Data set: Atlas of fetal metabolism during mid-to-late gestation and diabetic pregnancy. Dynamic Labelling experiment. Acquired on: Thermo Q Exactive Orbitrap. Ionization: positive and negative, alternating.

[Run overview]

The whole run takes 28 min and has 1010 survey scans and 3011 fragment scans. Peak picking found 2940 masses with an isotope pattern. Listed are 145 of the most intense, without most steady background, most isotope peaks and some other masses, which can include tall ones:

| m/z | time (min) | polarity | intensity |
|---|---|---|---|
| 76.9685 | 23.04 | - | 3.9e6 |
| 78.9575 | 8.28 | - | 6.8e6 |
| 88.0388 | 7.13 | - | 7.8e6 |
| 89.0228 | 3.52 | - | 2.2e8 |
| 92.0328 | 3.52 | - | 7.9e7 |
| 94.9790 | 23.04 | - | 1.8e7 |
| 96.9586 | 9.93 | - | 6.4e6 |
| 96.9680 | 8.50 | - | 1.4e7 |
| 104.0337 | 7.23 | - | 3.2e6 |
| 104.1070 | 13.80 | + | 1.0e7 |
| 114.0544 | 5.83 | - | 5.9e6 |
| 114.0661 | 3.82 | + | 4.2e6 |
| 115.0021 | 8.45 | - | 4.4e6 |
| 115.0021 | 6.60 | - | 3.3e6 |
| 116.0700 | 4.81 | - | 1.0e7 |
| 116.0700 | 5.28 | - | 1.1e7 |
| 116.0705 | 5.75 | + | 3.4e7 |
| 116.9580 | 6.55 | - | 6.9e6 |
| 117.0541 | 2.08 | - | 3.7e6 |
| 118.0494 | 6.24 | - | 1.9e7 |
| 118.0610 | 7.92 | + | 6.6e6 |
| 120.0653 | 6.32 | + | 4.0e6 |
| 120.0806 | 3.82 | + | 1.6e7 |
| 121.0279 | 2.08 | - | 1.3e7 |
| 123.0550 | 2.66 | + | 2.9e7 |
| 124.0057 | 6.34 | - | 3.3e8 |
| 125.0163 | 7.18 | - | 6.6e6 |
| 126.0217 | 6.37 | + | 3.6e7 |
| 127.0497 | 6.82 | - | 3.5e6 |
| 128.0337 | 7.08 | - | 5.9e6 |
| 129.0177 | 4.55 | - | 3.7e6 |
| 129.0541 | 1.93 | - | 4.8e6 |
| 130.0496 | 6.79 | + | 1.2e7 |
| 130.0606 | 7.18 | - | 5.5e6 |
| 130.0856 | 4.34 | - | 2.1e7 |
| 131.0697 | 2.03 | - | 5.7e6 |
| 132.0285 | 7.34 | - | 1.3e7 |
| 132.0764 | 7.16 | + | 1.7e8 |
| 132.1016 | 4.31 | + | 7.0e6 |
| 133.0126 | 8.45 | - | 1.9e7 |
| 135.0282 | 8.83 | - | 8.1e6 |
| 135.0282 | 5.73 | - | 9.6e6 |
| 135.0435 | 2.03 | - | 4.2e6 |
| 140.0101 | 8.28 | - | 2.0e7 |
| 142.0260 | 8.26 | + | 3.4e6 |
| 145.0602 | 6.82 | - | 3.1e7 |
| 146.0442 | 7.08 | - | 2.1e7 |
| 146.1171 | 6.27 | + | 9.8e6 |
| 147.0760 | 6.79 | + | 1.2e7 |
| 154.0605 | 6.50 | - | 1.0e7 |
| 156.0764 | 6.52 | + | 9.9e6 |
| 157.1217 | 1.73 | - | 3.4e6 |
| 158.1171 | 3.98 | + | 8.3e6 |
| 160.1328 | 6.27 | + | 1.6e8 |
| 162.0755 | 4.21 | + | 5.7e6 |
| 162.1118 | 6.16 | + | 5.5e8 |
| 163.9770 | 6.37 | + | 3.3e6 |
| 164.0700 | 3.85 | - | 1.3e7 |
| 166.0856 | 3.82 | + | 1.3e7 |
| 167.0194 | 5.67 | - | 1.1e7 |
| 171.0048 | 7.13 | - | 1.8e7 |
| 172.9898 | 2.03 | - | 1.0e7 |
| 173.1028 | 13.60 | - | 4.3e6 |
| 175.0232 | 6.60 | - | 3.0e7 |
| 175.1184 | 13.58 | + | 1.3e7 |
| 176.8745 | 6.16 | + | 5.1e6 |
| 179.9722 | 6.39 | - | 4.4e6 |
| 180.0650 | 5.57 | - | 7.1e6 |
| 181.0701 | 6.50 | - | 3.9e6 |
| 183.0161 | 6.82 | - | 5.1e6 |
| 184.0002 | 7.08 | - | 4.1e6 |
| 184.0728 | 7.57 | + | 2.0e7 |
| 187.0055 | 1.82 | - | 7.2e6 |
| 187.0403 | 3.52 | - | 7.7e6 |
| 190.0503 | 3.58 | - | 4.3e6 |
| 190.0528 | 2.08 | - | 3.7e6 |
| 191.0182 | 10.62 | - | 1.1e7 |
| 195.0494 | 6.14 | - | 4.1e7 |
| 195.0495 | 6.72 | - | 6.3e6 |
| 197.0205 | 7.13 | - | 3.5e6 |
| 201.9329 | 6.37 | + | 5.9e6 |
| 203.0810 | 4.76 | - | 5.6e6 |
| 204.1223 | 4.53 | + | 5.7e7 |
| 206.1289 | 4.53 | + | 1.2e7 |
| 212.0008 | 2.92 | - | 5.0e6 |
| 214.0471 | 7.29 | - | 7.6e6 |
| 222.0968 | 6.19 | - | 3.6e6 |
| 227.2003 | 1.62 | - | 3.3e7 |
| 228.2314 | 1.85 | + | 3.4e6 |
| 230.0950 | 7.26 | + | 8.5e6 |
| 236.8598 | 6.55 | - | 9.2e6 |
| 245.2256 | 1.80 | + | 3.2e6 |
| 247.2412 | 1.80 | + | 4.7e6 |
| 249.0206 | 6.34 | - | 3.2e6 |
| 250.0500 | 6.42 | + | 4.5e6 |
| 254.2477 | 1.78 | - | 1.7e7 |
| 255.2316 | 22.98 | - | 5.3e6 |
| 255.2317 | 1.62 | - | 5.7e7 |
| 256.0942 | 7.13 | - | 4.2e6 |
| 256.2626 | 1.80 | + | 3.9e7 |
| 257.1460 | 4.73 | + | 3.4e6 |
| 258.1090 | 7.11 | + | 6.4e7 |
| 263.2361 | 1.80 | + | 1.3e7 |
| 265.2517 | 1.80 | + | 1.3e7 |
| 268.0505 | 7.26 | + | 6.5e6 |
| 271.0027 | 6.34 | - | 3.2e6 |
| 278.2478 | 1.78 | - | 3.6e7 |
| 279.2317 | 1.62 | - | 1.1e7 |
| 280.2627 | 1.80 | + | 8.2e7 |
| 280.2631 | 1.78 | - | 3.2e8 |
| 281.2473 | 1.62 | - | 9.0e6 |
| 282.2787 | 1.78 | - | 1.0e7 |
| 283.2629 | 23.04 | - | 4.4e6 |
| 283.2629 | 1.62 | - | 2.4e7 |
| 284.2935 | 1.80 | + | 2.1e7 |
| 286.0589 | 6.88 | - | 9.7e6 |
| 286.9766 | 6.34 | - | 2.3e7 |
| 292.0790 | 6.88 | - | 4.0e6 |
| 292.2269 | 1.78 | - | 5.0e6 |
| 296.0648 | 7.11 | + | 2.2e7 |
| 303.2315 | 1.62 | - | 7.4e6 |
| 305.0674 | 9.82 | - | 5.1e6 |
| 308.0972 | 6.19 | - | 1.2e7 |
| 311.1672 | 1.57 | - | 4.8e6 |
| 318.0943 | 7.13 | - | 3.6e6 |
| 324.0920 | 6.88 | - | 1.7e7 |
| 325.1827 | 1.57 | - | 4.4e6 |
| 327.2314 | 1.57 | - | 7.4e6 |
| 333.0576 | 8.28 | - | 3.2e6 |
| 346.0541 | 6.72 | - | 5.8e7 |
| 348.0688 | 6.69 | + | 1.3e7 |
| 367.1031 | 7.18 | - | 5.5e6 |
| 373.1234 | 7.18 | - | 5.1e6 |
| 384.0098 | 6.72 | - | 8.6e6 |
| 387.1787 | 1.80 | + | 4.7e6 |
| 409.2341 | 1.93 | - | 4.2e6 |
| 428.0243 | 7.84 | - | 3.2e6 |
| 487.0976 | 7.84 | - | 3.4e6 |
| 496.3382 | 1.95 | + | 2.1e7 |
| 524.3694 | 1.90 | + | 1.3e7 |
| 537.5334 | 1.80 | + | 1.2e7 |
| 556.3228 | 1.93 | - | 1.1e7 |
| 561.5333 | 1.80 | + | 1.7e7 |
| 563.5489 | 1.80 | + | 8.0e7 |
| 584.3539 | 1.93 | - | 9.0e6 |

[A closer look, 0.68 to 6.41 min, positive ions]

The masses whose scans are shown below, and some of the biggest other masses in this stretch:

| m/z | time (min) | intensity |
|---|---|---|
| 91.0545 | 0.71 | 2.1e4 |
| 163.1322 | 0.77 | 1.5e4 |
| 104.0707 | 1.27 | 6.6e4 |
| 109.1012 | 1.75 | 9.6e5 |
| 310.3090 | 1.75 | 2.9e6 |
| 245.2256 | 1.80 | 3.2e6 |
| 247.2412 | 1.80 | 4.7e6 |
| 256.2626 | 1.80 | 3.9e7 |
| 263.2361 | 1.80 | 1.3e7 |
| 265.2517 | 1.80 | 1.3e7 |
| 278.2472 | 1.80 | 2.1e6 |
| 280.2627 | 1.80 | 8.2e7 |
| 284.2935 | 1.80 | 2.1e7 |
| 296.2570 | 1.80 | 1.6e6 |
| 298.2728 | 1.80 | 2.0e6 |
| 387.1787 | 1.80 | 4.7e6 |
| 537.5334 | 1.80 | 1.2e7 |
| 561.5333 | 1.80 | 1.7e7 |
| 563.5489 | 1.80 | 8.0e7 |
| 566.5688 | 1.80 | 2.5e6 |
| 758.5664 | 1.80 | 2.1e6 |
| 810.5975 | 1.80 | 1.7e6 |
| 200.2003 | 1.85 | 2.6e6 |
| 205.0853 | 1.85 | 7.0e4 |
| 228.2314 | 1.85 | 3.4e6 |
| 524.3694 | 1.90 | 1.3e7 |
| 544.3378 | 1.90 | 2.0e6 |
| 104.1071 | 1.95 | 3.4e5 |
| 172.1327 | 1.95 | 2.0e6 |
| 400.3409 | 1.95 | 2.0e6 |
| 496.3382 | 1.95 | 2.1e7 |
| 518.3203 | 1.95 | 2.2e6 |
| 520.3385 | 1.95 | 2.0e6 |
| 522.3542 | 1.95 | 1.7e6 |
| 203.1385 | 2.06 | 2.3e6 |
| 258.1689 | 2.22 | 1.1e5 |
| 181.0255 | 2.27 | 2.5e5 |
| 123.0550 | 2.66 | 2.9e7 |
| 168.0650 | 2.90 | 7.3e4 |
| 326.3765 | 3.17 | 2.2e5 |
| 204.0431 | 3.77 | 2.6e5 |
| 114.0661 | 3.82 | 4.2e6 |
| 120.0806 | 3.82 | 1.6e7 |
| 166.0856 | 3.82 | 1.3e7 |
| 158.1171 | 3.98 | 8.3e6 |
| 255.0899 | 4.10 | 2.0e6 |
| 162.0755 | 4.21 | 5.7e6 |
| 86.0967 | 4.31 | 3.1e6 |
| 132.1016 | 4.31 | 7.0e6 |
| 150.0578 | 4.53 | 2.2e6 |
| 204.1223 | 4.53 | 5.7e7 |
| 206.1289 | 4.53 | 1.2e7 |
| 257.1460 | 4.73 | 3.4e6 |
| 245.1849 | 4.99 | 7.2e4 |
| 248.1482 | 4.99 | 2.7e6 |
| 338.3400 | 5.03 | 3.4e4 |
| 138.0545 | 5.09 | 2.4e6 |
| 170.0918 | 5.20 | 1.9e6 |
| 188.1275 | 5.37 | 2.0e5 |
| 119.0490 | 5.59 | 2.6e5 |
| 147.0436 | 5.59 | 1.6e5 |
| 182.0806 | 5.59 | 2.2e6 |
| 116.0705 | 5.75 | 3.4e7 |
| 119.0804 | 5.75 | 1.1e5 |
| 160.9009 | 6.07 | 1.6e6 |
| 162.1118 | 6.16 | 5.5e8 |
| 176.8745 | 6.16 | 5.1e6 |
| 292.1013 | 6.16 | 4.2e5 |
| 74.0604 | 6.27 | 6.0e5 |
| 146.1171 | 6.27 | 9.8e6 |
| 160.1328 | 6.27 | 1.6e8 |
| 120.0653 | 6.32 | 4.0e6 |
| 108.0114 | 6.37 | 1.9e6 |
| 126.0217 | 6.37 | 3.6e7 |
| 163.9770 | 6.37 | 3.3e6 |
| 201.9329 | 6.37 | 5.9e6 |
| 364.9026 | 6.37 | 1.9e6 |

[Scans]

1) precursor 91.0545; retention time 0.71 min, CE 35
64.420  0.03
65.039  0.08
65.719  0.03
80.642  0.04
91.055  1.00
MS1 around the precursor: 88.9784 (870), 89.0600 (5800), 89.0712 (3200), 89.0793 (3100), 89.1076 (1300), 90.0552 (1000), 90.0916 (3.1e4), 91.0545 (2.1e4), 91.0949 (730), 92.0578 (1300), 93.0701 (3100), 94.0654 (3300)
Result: Best ion formula, uncertain: C7H7+. A better scan would help confirm this.

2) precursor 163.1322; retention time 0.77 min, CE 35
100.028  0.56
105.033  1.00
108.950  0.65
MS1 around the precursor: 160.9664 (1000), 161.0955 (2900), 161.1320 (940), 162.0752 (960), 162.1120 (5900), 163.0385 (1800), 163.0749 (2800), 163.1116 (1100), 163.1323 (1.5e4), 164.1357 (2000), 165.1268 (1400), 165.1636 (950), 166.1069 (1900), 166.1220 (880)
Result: Best ion formula, uncertain: C8H19O3+. Some main peaks are unassigned, so the spectrum may be mixed.

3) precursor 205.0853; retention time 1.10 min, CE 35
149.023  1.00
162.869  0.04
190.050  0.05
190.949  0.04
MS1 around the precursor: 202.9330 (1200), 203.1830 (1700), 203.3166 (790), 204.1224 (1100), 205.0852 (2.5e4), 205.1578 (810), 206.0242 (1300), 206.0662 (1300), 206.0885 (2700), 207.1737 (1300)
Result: The ion is C12H13O3+. Confidence 1.00.
Possible structures for C12H14O4 [M+H-H2O]+ (probability):
  27% Diethyl phthalate, CCOC(=O)c1ccccc1C(=O)OCC
  3% Monobutyl phthalate, CCCCOC(=O)c1ccccc1C(=O)O
  70% not listed
Peak assignments:
  149.023 C8H5O3+ loss of C4H8

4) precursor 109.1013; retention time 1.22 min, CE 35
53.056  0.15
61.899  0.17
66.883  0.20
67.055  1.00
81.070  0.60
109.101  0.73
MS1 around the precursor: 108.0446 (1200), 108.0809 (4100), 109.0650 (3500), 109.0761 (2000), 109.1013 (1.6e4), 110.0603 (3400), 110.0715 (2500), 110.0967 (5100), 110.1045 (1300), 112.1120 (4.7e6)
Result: The ion is C8H13+. Confidence 0.96.
Peak assignments:
  67.055 C5H7+ loss of C3H6
  81.070 C6H9+ loss of C2H4
  109.101 C8H13+ precursor

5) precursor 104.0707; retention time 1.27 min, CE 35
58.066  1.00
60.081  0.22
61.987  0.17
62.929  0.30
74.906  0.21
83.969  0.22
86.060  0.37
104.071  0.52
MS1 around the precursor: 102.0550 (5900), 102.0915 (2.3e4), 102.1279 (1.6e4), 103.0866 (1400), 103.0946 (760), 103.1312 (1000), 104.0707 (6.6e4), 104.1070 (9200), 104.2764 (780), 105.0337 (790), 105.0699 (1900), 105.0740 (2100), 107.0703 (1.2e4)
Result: C4H10NO2+; most likely C4H9NO2 as [M+H]+. No structure assigned. Confidence 0.93. Likely class: Carboxylic acids and derivatives.
Possible structures for C4H9NO2 [M+H]+ (probability):
  22% 3-aminoisobutanoic acid, CC(CN)C(=O)O
  78% not listed
Peak assignments:
  58.066 C3H8N+ loss of CH2O2
  60.081 C3H10N+ loss of CO2
  86.060 C4H8NO+ loss of H2O
  104.071 C4H10NO2+ precursor

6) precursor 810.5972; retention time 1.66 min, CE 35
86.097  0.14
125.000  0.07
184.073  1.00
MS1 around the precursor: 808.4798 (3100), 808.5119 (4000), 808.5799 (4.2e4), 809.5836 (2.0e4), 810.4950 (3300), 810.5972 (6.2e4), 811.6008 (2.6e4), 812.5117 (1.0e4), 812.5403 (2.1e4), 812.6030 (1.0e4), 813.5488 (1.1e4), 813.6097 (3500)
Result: Fragments are those of a phosphatidylcholine. Mass fits PC 38:4, C46H84NO8P, as [M+H]+.
Peak assignments:
  86.097 C5H12N+
  125.000 C2H6O4P+
  184.073 C5H15NO4P+

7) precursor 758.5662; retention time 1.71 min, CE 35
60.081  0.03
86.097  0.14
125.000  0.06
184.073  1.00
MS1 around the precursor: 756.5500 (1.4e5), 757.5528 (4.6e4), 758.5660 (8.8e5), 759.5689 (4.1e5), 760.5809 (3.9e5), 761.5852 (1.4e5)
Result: phosphatidylcholine; PC 34:2; C42H80NO8P; [M+H]+.
Peak assignments:
  86.097 C5H12N+
  125.000 C2H6O4P+
  184.073 C5H15NO4P+

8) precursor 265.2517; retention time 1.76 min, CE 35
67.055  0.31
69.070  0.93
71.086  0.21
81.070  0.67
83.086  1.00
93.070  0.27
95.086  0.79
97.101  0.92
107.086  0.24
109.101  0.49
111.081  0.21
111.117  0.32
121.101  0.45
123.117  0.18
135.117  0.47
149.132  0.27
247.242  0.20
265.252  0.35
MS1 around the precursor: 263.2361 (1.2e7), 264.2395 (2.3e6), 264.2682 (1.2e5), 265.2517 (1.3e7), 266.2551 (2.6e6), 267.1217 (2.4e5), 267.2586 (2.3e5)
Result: The ion is C18H33O+. Confidence 1.00. Likely class: Fatty Acyls.
Peak assignments:
  67.055 C5H7+
  69.070 C5H9+
  71.086 C5H11+
  81.070 C6H9+
  83.086 C6H11+
  93.070 C7H9+
  95.086 C7H11+
  97.101 C7H13+
  107.086 C8H11+
  109.101 C8H13+
  111.081 C7H11O+
  111.117 C8H15+
  121.101 C9H13+
  123.117 C9H15+
  135.117 C10H15+
  149.132 C11H17+
  247.242 C18H31+ loss of H2O
  265.252 C18H33O+ precursor

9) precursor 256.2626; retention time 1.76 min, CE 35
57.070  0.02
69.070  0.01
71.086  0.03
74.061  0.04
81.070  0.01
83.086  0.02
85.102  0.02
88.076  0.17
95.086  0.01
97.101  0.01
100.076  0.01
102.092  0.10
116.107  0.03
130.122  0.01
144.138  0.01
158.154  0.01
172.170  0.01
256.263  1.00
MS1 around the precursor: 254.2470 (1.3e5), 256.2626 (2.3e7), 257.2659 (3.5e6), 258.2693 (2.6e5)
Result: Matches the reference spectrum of Palmitamide. Formula C16H33NO, ion [M+H]+, structure C(CCCCCCCCCCCCCC)C(N)=O. Shorthand FA 16:0 amide. The spectrum does not place double bonds or branches.
Peak assignments:
  57.070 C4H9+
  69.070 C5H9+
  71.086 C5H11+
  74.061 C3H8NO+
  81.070 C6H9+
  83.086 C6H11+
  85.102 C6H13+
  88.076 C4H10NO+
  97.101 C7H13+
  100.076 C5H10NO+
  102.092 C5H12NO+
  116.107 C6H14NO+
  130.122 C7H16NO+
  144.138 C8H18NO+
  158.154 C9H20NO+ loss of C7H14
  172.170 C10H22NO+ loss of C6H12
  256.263 C16H34NO+ precursor

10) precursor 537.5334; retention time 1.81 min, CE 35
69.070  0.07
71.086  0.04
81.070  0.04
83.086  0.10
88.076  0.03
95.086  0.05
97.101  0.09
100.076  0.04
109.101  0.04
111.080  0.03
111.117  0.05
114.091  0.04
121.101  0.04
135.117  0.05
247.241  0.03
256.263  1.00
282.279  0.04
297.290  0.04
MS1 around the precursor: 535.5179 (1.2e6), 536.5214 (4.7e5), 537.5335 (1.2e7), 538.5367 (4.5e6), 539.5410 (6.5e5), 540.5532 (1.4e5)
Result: The ion is C34H69N2O2+. Confidence 0.90. Likely class: Fatty Acyls.
Peak assignments:
  69.070 C5H9+
  81.070 C6H9+
  83.086 C6H11+
  95.086 C7H11+
  97.101 C7H13+
  111.117 C8H15+
  114.091 C6H12NO+
  135.117 C10H15+
  256.263 C16H34NO+

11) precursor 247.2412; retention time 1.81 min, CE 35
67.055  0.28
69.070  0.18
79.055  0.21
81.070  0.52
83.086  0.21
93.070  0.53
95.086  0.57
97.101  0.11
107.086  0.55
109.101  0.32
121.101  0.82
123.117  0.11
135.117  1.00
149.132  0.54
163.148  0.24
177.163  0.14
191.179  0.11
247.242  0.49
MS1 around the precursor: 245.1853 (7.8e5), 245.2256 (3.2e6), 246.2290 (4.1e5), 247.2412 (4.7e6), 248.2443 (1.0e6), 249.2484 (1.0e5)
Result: Appears at about the same time as scan 8, whose fragments include this mass, so it may be a piece formed before the scan. From this scan alone: The ion is C18H31+. Confidence 1.00.
Peak assignments:
  67.055 C5H7+
  69.070 C5H9+
  79.055 C6H7+
  81.070 C6H9+
  83.086 C6H11+
  93.070 C7H9+
  95.086 C7H11+
  97.101 C7H13+
  107.086 C8H11+
  109.101 C8H13+
  121.101 C9H13+
  123.117 C9H15+
  135.117 C10H15+
  149.132 C11H17+ loss of C7H14
  163.148 C12H19+ loss of C6H12
  177.163 C13H21+ loss of C5H10
  191.179 C14H23+ loss of C4H8
  247.242 C18H31+ precursor

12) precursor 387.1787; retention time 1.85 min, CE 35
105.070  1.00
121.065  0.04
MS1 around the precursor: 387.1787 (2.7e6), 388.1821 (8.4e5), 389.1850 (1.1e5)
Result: The ion is C22H27O6+. Confidence 0.99.
Peak assignments:
  105.070 C8H9+

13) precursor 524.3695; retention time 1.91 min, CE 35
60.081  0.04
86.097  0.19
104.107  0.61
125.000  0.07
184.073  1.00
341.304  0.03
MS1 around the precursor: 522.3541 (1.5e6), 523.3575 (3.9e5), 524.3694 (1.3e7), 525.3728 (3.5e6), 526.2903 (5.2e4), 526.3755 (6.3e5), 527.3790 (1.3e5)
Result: LPC 18:0, C26H54NO7P, [M+H]+; lysophosphatidylcholine by its class-specific fragments.
Peak assignments:
  86.097 C5H12N+
  104.107 C5H14NO+
  125.000 C2H6O4P+
  184.073 C5H15NO4P+

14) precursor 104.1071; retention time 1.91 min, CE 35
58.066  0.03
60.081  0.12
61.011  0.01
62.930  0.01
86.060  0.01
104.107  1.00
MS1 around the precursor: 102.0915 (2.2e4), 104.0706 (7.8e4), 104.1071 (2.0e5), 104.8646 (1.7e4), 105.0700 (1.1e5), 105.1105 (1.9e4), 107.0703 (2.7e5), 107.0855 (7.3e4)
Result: The ion is C5H14NO+. Possibly formed in the source. Confidence 1.00.
Peak assignments:
  58.066 C3H8N+ loss of C2H6O
  60.081 C3H10N+ loss of C2H4O
  104.107 C5H14NO+ precursor

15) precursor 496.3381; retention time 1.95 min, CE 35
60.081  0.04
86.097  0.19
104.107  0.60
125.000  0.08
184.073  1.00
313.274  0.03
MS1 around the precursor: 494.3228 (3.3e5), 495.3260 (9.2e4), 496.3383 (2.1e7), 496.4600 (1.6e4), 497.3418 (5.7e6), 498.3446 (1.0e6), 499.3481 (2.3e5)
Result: Level 3: LPC 16:0 | C24H50NO7P | [M+H]+.
Peak assignments:
  86.097 C5H12N+
  104.107 C5H14NO+
  125.000 C2H6O4P+
  184.073 C5H15NO4P+

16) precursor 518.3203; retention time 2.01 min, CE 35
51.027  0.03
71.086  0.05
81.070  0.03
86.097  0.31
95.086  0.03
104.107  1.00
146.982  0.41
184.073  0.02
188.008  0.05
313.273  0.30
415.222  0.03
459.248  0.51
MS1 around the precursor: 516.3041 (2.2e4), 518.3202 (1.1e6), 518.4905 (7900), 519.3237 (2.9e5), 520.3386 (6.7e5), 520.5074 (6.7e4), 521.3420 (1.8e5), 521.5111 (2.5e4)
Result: Comes out with scan 15, and together they fit one molecule, C24H50NO7P, as [M+H]+ there and [M+Na]+ here. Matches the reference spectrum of LPC 16:0: C24H50NO7P, ion [M+Na]+.
Peak assignments:
  71.086 C5H11+
  81.070 C6H9+
  86.097 C5H12N+
  95.086 C7H11+
  104.107 C5H14NO+
  146.982 C2H5NaO4P+
  313.273 C19H37O3+
  415.222 C19H37NaO6P+
  459.248 C21H41NaO7P+ loss of C3H9N

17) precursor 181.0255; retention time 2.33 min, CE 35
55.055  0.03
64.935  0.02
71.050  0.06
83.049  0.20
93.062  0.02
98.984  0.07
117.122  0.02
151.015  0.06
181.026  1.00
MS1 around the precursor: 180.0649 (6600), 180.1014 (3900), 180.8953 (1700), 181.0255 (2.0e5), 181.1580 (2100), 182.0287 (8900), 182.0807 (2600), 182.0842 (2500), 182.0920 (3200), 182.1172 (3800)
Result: The ion is C5H10O5P+. Confidence 0.96.
Possible structures for C5H9O5P [M+H]+ (probability):
  31% O=P12OCC(CO)(CO1)CO2
  6% O=P1(O)OCC2(COC2)CO1 (in silico)
  63% not listed
Peak assignments:
  55.055 C4H7+
  71.050 C4H7O+
  83.049 C5H7O+ loss of H3PO4
  98.984 H4O4P+ loss of C5H6O
  151.015 C4H8O4P+ loss of CH2O
  181.026 C5H10O5P+ precursor

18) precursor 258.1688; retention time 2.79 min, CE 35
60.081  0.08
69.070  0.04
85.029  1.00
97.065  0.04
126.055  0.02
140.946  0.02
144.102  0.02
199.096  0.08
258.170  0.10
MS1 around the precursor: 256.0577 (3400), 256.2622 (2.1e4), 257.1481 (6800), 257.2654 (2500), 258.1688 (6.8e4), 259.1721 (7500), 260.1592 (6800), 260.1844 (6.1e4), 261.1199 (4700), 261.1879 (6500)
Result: Fragments are those of a acylcarnitine. Mass fits CAR 6:1, C13H23NO4, as [M+H]+.
Peak assignments:
  60.081 C3H10N+
  69.070 C5H9+
  85.029 C4H5O2+
  199.096 C10H15O4+ loss of C3H9N
  258.170 C13H24NO4+ precursor

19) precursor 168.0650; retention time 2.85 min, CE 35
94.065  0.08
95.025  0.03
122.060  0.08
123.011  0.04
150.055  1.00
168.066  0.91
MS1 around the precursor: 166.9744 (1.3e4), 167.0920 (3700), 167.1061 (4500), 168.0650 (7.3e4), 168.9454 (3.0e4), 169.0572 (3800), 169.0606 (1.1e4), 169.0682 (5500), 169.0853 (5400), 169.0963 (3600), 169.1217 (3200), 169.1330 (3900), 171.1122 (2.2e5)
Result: C8H10NO3+; most likely C8H9NO3 as [M+H]+. No structure assigned. Confidence 0.99.
Possible structures for C8H9NO3 [M+H]+ (probability):
  15% Pyridoxal, Cc1ncc(CO)c(C=O)c1O
  85% not listed
Peak assignments:
  94.065 C6H8N+ loss of C2H2O3
  122.060 C7H8NO+ loss of CH2O2
  150.055 C8H8NO2+ loss of H2O
  168.066 C8H10NO3+ precursor

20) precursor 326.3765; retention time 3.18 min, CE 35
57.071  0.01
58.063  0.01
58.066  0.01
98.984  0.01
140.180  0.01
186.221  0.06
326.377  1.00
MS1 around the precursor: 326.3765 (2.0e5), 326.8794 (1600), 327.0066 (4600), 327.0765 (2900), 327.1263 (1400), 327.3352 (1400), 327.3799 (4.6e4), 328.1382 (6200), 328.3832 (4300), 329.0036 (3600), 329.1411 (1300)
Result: [M]+ of C22H48N: Didecyl-dimethylammonium, CCCCCCCCCC[N+](C)(C)CCCCCCCCCC, or an isomer much like it. Confidence 0.92. Likely class: Organonitrogen compounds.
Peak assignments:
  57.071 C4H9+
  58.066 C3H8N+
  186.221 C12H28N+
  326.377 C22H48N+ precursor

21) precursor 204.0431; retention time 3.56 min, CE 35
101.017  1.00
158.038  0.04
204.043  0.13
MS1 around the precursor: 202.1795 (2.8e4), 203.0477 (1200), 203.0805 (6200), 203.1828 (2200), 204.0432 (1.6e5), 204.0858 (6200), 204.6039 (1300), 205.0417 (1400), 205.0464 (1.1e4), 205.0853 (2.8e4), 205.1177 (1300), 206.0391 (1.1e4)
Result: C6H10N3O3S+; most likely C6H9N3O3S as [M+H]+. No structure assigned. Confidence 0.99. Likely class: Carboxylic acids and derivatives.
Possible structures for C6H9N3O3S [M+H]+ (probability):
  14% NC1=NC(C(=O)NCC(=O)O)CS1 (in silico)
  86% not listed
Peak assignments:
  101.017 C3H5N2S+
  204.043 C6H10N3O3S+ precursor

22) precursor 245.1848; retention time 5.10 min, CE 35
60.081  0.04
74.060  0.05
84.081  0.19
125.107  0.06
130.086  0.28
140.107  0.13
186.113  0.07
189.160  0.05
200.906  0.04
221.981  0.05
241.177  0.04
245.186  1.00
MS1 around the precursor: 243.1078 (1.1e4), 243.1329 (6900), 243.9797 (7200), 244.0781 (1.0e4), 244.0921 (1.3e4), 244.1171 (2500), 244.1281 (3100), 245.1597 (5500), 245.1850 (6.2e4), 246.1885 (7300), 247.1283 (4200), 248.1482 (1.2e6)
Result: The ion is C12H25N2O3+. Confidence 0.97. Likely class: Carboxylic acids and derivatives.
Possible structures for C12H25N2O3 [M]+ (probability):
  18% CCC(=O)NC(CCCC[N+](C)(C)C)C(=O)O (in silico)
  82% not listed
Peak assignments:
  60.081 C3H10N+
  74.060 C3H8NO+
  84.081 C5H10N+
  125.107 C7H13N2+
  130.086 C6H12NO2+
  140.107 C8H14NO+
  186.113 C9H16NO3+ loss of C3H9N
  189.160 C9H21N2O2+ loss of C3H4O
  245.186 C12H25N2O3+ precursor

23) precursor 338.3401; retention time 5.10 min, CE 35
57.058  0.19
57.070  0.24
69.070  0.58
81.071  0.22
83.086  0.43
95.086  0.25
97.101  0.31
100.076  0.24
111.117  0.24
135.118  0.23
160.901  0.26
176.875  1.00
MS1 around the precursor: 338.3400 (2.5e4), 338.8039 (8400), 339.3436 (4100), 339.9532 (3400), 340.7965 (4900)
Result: Best ion formula, uncertain: C22H44NO+. Confidence 0.81.
Possible structures for C22H43NO [M+H]+ (probability):
  7% 4-[(Z)-octadec-9-enyl]morpholine, CCCCCCCCC=CCCCCCCCCN1CCOCC1
  3% N-butyloctadec-9-enamide, CCCCCCCCC=CCCCCCCCC(=O)NCCCC
  90% not listed
Peak assignments:
  57.070 C4H9+
  69.070 C5H9+
  81.071 C6H9+
  83.086 C6H11+
  95.086 C7H11+
  97.101 C7H13+
  100.076 C5H10NO+
  111.117 C8H15+
  135.118 C10H15+

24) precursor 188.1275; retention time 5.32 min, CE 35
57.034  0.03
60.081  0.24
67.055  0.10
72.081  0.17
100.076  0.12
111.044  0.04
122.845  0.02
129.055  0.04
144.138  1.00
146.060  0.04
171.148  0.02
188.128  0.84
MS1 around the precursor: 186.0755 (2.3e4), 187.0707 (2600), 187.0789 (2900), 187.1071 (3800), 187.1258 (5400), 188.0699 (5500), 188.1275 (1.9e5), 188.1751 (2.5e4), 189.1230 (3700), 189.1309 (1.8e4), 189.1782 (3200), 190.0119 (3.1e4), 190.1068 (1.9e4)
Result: The ion is C9H18NO3+. Confidence 0.99.
Peak assignments:
  60.081 C3H10N+
  67.055 C5H7+
  72.081 C4H10N+
  100.076 C5H10NO+ loss of C4H8O2
  129.055 C6H9O3+ loss of C3H9N
  144.138 C8H18NO+ loss of CO2
  188.128 C9H18NO3+ precursor

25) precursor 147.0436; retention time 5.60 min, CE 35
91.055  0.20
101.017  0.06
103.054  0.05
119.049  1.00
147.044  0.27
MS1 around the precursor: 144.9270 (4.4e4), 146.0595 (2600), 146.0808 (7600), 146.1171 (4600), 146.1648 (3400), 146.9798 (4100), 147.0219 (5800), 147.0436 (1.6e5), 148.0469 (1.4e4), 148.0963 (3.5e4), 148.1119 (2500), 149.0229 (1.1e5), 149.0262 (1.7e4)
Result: The ion is C9H7O2+. Confidence 1.00.
Peak assignments:
  91.055 C7H7+ loss of C2O2
  103.054 C8H7+ loss of CO2
  119.049 C8H7O+ loss of CO
  147.044 C9H7O2+ precursor

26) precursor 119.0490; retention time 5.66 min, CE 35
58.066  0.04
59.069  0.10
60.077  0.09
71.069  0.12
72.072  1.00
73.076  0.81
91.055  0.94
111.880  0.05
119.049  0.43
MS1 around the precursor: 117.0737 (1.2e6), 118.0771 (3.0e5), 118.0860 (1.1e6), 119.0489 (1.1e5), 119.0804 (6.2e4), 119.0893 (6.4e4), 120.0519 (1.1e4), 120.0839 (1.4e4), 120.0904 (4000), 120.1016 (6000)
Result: Appears at about the same time as scan 25, whose fragments include this mass, so it may be a piece broken off in the ion source. Going by this scan only: The ion is C8H7O+. Possibly formed in the source. The spectrum may be mixed.

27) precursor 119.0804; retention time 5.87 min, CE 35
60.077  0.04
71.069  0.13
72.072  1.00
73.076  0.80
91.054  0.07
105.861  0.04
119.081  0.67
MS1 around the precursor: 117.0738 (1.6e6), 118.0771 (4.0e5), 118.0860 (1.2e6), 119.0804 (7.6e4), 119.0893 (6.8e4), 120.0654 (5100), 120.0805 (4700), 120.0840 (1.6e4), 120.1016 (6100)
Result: Precursor loses CH2O2 to 73.076. Fragments with one fitting formula: 73.076 C3H9N2+.

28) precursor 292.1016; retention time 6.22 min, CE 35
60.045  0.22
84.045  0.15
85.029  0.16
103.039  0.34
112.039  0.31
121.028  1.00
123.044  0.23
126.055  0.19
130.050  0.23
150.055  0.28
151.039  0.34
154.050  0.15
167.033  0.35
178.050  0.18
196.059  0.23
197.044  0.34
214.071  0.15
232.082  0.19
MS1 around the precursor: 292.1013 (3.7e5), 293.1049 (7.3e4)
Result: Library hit: N-acetylneuraminate; C11H19NO9; [M+H-H2O]+; CC(=O)NC1C(O)CC(O)(C(=O)O)OC1C(O)C(O)CO. Compound class: Organic oxygen compounds > Organooxygen compounds.
Peak assignments:
  60.045 C2H6NO+
  84.045 C4H6NO+
  85.029 C4H5O2+
  103.039 C4H7O3+
  112.039 C5H6NO2+
  121.028 C7H5O2+
  123.044 C7H7O2+
  126.055 C6H8NO2+
  130.050 C5H8NO3+
  150.055 C8H8NO2+
  151.039 C8H7O3+
  154.050 C7H8NO3+
  167.033 C8H7O4+
  178.050 C9H8NO3+
  197.044 C9H9O5+
  214.071 C9H12NO5+ loss of C2H6O3
  232.082 C9H14NO6+ loss of C2H4O2

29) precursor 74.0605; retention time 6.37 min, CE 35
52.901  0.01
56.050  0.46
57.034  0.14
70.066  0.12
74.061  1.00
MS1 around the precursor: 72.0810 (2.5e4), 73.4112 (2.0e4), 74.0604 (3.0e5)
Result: Best ion formula, uncertain: C3H8NO+. Confidence 0.83.
Possible structures for C3H7NO [M+H]+ (probability):
  9% 2-aminoprop-2-en-1-ol, C=C(N)CO
  8% N-Methylacetamide, CNC(C)=O
  7% Propanamide, CCC(N)=O
  6% Aminoacetone, CC(=O)CN
  6% 3-aminoprop-2-en-1-ol, NC=CCO
  64% not listed
Peak assignments:
  56.050 C3H6N+ loss of H2O
  57.034 C3H5O+ loss of NH3
  74.061 C3H8NO+ precursor

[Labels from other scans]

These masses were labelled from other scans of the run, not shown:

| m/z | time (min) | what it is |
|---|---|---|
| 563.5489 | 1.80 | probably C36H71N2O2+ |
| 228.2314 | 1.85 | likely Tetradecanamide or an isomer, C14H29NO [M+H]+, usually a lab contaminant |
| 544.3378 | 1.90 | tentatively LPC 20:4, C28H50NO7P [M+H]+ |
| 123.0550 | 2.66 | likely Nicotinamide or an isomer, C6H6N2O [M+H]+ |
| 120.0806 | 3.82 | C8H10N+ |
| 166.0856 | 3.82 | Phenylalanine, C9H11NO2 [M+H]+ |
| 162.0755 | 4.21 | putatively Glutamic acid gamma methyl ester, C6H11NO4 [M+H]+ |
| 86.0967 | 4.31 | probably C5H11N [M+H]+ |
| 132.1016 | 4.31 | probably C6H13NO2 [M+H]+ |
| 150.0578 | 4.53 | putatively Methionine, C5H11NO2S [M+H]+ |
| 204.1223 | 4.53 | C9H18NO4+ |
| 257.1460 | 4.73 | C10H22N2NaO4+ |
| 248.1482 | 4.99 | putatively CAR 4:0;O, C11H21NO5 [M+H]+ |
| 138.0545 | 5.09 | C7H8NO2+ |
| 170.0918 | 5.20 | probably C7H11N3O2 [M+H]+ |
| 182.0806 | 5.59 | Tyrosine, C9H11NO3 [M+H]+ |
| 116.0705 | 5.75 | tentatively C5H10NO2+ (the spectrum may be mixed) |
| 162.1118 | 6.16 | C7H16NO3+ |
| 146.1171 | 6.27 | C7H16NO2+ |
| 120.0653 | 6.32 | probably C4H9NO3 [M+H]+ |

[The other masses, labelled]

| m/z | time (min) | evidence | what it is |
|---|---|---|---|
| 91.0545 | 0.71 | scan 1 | tentatively C7H7+ |
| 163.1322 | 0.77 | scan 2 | tentatively C8H19O3+ (the spectrum may be mixed) |
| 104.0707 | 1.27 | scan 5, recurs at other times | probably C4H9NO2 [M+H]+ (perhaps background, or a peak's tail) |
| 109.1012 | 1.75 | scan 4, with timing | C8H13+, probably an in-source fragment of the molecule that gives 265.2517 (C18H33O+) |
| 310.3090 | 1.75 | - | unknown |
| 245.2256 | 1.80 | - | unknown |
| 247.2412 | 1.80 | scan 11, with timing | C18H31+, probably an in-source fragment of the molecule that gives 265.2517 (C18H33O+) |
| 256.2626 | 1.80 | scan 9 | putatively Palmitamide or an isomer, C16H33NO [M+H]+, usually a lab contaminant |
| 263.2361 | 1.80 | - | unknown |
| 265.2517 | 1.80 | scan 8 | C18H33O+ |
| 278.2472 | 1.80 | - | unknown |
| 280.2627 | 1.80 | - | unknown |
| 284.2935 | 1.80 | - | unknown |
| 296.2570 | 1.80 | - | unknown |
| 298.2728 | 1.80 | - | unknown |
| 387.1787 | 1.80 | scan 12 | C22H27O6+ |
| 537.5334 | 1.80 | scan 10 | C34H69N2O2+ |
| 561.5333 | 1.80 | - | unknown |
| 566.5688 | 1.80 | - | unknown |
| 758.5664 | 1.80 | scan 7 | PC 34:2, C42H80NO8P [M+H]+ |
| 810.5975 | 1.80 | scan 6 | PC 38:4, C46H84NO8P [M+H]+ |
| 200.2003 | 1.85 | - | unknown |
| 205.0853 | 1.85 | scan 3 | C12H13O3+ |
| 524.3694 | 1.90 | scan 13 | LPC 18:0, C26H54NO7P [M+H]+ |
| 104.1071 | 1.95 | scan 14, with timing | C5H14NO+, probably an in-source fragment of the molecule that gives 496.3382 (LPC 16:0) |
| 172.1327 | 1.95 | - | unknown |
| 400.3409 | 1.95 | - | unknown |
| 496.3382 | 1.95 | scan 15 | LPC 16:0, C24H50NO7P [M+H]+ |
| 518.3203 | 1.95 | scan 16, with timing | probably [M+Na]+ of the molecule that gives 496.3382 (LPC 16:0) |
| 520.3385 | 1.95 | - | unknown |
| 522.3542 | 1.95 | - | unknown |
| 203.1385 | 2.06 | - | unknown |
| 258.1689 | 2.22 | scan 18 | CAR 6:1, C13H23NO4 [M+H]+ |
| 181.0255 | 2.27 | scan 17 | C5H10O5P+ |
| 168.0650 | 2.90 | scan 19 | probably C8H9NO3 [M+H]+ |
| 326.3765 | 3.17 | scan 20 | Didecyl-dimethylammonium or an isomer, C22H48N [M]+, usually a lab contaminant |
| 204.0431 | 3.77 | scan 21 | probably C6H9N3O3S [M+H]+ |
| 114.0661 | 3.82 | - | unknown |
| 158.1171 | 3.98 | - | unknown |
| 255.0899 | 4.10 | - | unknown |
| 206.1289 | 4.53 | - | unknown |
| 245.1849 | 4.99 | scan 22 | C12H25N2O3+ |
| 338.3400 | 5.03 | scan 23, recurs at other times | tentatively C22H44NO+ (perhaps background, or a peak's tail) |
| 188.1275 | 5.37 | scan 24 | C9H18NO3+ |
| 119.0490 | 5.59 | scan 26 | probably C8H7O+ (the spectrum may be mixed) |
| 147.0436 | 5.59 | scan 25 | C9H7O2+ |
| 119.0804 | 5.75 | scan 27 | unknown |
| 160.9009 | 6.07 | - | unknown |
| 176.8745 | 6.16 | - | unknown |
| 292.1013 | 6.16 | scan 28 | putatively N-acetylneuraminate, C11H19NO9 [M+H-H2O]+ |
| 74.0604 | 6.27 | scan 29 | tentatively C3H8NO+ |
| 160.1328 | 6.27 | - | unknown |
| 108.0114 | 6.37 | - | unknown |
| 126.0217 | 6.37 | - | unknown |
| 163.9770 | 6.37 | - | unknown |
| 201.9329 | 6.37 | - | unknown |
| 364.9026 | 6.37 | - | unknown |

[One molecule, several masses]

- At 1.95 min, 3 masses probably come from one molecule, LPC 16:0 (C24H50NO7P): 496.3382 [M+H]+, 518.3203 [M+Na]+ and 104.1071 fragment.